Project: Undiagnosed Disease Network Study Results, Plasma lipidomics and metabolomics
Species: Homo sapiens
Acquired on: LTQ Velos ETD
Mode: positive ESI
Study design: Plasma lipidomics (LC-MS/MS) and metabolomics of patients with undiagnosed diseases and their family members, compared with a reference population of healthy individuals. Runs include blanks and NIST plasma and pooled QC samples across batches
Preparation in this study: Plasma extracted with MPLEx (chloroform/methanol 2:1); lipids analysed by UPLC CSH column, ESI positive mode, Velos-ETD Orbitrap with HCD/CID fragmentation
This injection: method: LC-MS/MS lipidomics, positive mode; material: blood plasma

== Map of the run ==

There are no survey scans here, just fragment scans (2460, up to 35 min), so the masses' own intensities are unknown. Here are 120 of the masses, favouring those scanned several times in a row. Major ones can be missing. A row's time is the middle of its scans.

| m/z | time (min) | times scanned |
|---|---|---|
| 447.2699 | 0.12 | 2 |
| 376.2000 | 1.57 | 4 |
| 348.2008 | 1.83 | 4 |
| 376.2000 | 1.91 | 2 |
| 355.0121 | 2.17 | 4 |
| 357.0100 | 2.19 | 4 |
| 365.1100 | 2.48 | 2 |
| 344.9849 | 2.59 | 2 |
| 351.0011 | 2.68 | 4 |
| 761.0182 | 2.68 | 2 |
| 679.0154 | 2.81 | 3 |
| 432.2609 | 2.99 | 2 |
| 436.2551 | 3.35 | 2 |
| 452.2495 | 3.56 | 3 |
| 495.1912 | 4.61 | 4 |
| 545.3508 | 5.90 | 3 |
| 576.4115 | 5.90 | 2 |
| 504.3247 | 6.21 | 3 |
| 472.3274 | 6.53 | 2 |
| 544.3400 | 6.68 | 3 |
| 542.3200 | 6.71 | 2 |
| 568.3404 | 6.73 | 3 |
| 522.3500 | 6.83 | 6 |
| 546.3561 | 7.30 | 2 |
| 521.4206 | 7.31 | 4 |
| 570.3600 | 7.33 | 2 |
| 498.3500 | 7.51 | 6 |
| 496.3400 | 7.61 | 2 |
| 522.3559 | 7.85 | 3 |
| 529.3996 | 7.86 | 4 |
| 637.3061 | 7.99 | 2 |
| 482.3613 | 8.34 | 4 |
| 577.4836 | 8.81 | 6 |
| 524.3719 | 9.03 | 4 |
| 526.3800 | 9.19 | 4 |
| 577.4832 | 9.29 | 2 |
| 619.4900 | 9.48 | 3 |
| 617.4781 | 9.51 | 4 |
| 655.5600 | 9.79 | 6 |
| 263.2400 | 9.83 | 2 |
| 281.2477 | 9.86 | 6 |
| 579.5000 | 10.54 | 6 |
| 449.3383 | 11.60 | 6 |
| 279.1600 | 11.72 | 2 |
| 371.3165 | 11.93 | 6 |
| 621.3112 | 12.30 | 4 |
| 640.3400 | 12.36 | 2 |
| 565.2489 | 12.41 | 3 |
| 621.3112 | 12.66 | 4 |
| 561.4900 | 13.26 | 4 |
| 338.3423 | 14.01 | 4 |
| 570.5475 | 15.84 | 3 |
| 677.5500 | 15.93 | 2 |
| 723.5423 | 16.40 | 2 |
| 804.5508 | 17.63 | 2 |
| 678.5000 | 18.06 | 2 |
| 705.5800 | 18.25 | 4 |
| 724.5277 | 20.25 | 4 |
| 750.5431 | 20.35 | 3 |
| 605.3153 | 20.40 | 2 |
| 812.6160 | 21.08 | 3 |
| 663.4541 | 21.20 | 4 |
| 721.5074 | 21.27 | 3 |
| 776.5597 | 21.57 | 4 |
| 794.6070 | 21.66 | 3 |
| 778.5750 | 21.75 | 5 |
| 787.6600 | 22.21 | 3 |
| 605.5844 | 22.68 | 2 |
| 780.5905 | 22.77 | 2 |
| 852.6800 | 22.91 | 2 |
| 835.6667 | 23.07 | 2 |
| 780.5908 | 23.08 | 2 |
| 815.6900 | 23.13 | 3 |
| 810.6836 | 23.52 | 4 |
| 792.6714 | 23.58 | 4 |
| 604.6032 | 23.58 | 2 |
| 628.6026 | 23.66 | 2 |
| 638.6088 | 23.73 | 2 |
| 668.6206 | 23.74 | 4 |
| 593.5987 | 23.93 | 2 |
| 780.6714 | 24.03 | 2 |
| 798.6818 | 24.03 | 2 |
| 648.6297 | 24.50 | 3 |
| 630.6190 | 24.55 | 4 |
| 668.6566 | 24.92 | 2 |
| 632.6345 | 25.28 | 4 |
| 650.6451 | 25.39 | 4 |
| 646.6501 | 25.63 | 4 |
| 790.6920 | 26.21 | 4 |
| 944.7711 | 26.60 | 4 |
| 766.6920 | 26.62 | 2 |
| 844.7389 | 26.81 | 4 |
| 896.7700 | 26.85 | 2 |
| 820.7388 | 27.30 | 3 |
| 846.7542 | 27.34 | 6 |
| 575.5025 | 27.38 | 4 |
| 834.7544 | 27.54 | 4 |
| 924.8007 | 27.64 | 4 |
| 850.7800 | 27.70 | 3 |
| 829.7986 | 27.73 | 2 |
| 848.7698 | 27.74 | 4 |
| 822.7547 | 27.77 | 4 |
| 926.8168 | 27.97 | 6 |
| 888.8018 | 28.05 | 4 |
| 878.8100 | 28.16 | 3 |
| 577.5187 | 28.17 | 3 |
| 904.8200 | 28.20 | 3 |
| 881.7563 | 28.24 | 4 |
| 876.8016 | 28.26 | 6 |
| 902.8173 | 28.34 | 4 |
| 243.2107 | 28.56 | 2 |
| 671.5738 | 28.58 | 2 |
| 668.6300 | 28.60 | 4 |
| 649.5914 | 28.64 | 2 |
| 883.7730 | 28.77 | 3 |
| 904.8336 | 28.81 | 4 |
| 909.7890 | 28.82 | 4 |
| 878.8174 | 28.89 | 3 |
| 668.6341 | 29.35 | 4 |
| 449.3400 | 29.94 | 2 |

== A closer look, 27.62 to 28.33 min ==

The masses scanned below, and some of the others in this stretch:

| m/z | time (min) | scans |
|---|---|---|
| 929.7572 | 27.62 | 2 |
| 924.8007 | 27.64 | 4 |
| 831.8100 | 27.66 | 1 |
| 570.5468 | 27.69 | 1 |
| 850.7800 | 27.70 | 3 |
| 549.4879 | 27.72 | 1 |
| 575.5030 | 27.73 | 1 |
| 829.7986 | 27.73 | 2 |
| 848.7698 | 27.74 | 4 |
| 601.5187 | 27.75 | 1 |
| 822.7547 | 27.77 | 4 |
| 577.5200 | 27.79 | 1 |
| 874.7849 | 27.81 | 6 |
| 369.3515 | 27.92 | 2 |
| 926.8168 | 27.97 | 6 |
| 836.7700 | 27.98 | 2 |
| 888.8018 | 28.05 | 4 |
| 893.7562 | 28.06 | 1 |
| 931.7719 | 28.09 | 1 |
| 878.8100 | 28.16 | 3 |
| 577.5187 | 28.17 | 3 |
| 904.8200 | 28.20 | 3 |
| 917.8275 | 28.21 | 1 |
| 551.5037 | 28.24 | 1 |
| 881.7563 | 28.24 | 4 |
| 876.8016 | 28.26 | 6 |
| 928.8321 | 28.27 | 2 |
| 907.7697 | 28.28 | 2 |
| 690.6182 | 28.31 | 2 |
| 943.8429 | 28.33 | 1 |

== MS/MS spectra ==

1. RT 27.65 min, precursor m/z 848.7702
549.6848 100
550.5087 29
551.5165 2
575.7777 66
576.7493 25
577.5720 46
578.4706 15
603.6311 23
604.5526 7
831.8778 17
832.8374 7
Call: Best ion formula, uncertain: C53H102NO6+. This scan alone may not settle the call.

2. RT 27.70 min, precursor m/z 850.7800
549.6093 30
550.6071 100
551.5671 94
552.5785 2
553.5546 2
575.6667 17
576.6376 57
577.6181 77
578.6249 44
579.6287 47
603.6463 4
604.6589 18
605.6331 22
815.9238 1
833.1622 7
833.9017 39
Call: Best ion formula, uncertain: C53H102NO6+. What was isolated is the M+2 isotope of that ion.

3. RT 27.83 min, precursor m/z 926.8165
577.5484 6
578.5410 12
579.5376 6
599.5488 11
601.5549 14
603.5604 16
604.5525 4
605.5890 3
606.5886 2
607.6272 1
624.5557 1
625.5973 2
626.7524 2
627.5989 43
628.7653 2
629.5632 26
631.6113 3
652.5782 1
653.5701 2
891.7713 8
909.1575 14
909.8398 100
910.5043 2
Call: Best ion formula, uncertain: C59H108NO6+. This scan alone may not settle the call.
Peak formulas, by exact mass:
  578.5410 = C41H70O+•
  579.5376 = C37H71O4+
  601.5549 = C40H73O3+
  603.5604 = C39H73NO3+•
  604.5525 = C35H74NO6+
  627.5989 = C42H77NO2+•

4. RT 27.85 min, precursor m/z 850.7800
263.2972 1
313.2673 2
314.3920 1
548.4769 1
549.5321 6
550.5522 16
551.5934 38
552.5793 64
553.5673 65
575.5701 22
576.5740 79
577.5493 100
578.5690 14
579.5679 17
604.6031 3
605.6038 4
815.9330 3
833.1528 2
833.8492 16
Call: Best ion formula, uncertain: C53H102NO6+. What was isolated is the M+2 isotope of that ion.

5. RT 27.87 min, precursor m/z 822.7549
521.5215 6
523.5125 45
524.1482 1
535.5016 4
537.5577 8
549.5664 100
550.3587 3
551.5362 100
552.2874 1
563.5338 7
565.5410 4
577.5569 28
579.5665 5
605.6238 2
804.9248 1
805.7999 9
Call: Best ion formula, uncertain: C51H100NO6+. This scan alone may not settle the call.

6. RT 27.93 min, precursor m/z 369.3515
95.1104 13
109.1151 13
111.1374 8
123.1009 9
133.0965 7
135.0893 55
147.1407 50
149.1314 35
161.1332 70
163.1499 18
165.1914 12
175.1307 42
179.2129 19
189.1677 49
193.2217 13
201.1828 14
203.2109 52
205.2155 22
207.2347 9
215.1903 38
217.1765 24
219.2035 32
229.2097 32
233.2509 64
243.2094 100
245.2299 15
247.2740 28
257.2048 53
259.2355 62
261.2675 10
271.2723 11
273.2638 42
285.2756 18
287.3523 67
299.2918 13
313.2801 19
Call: Best ion formula, uncertain: C27H45+. This scan alone may not settle the call. Much of the strong signal is not assigned to this ion.

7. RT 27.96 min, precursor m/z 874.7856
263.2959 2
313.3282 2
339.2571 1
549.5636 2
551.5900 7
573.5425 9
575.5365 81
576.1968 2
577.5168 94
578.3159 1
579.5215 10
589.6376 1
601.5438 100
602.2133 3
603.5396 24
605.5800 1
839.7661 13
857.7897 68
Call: Composition C55H104NO6+; not identified further. Likely class: Glycerolipids. This scan alone may not settle the call.
Peak formulas, by exact mass:
  577.5168 = C37H69O4+

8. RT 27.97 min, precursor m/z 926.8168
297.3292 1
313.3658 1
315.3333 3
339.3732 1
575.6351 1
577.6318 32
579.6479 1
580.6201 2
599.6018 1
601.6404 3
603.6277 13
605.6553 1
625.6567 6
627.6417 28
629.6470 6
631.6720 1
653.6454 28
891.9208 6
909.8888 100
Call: Composition C59H108NO6+; not identified further. This scan alone may not settle the call.

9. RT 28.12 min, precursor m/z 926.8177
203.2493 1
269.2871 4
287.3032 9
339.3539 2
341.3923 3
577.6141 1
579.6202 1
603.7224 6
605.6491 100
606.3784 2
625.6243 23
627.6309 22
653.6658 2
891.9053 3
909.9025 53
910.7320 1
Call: Best ion formula, uncertain: C59H108NO6+.
Peak formulas, by exact mass:
  627.6309 = C40H83O4+

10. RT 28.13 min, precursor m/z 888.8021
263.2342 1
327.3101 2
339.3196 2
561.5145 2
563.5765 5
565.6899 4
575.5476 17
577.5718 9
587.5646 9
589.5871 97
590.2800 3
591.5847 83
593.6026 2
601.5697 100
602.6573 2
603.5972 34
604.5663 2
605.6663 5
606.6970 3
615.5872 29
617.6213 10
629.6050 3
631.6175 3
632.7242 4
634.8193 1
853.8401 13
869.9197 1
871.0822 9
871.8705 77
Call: Best ion formula, uncertain: C56H106NO6+. This scan alone may not settle the call.

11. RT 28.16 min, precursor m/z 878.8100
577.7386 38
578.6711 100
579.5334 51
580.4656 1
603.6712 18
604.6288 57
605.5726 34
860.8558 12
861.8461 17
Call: Best ion formula, uncertain: C55H106NO6+. What was isolated is the M+2 isotope of that ion.

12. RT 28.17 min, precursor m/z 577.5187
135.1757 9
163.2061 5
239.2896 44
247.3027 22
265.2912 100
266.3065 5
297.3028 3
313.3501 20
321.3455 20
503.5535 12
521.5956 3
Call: Composition C37H69O4+; not identified further. This scan alone may not settle the call.

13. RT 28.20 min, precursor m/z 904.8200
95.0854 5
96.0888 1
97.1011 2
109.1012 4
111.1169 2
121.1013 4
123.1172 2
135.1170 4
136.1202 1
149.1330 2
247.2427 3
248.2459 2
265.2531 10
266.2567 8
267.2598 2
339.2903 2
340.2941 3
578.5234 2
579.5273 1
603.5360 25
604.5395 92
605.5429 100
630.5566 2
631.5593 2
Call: Best ion formula, uncertain: C57H108NO6+. What was isolated is the M+2 isotope of that ion.

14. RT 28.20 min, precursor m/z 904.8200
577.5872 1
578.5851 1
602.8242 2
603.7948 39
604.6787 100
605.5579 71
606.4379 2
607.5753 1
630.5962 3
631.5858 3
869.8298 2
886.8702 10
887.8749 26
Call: Best ion formula, uncertain: C57H108NO6+. What was isolated is the M+2 isotope of that ion.

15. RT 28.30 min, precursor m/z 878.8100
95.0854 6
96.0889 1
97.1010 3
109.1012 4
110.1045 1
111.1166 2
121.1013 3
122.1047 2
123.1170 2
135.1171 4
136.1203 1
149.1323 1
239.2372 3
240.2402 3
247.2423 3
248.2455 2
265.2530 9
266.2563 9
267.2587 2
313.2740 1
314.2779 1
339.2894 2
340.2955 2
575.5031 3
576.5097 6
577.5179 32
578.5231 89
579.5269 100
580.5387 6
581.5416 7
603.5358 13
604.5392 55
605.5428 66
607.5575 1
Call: Composition C55H106NO6+; not identified further. What was isolated is the M+2 isotope of that ion.

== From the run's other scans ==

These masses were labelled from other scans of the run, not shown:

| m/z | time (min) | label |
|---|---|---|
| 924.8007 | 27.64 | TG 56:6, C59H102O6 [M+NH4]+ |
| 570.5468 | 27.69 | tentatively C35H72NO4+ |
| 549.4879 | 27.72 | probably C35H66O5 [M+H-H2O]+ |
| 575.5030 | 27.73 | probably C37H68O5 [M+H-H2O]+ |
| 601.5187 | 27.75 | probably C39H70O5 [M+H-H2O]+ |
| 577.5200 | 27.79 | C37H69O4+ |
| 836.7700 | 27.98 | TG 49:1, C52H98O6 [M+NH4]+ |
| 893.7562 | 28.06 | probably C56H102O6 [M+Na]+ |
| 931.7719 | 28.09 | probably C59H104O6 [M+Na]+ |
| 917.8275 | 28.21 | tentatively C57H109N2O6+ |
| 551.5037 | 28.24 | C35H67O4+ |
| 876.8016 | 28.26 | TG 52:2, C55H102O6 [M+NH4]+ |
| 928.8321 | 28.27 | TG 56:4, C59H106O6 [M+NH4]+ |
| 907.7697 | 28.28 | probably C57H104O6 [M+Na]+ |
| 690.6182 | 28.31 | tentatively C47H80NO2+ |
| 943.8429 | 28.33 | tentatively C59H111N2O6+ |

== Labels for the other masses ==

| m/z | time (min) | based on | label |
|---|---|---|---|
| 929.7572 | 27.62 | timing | probably [M+Na]+ of the molecule that gives 924.8007 (TG 56:6) |
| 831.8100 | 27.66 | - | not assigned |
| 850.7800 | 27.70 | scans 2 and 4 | perhaps an isotope peak of C53H102NO6+ |
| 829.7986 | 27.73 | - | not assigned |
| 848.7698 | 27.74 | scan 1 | tentatively C53H102NO6+ |
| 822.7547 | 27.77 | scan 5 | tentatively C51H100NO6+ |
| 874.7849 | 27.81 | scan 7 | probably C55H104NO6+ |
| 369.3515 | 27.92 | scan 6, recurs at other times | tentatively C27H45+ (the spectrum may be mixed) (perhaps background, or a peak's tail) |
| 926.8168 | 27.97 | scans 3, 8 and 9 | tentatively C59H108NO6+ |
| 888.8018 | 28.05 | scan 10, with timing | probably [M+NH4]+ of the molecule that gives 893.7562 (C56H102O6) |
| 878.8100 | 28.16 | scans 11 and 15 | perhaps an isotope peak of C55H106NO6+ |
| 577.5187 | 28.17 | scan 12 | probably C37H69O4+ |
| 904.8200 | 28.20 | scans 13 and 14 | perhaps an isotope peak of C57H108NO6+ |
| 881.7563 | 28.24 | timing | probably [M+Na]+ of the molecule that gives 876.8016 (TG 52:2) |

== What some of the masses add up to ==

- At 27.64 min, 2 masses probably come from one molecule, TG 56:6 (C59H102O6): 924.8007 [M+NH4]+ and 929.7572 [M+Na]+.
- At 28.06 min, 2 masses probably come from one molecule, C56H102O6: 893.7562 [M+Na]+ and 888.8018 [M+NH4]+.
- At 28.26 min, 2 masses probably come from one molecule, TG 52:2 (C55H102O6): 876.8016 [M+NH4]+ and 881.7563 [M+Na]+.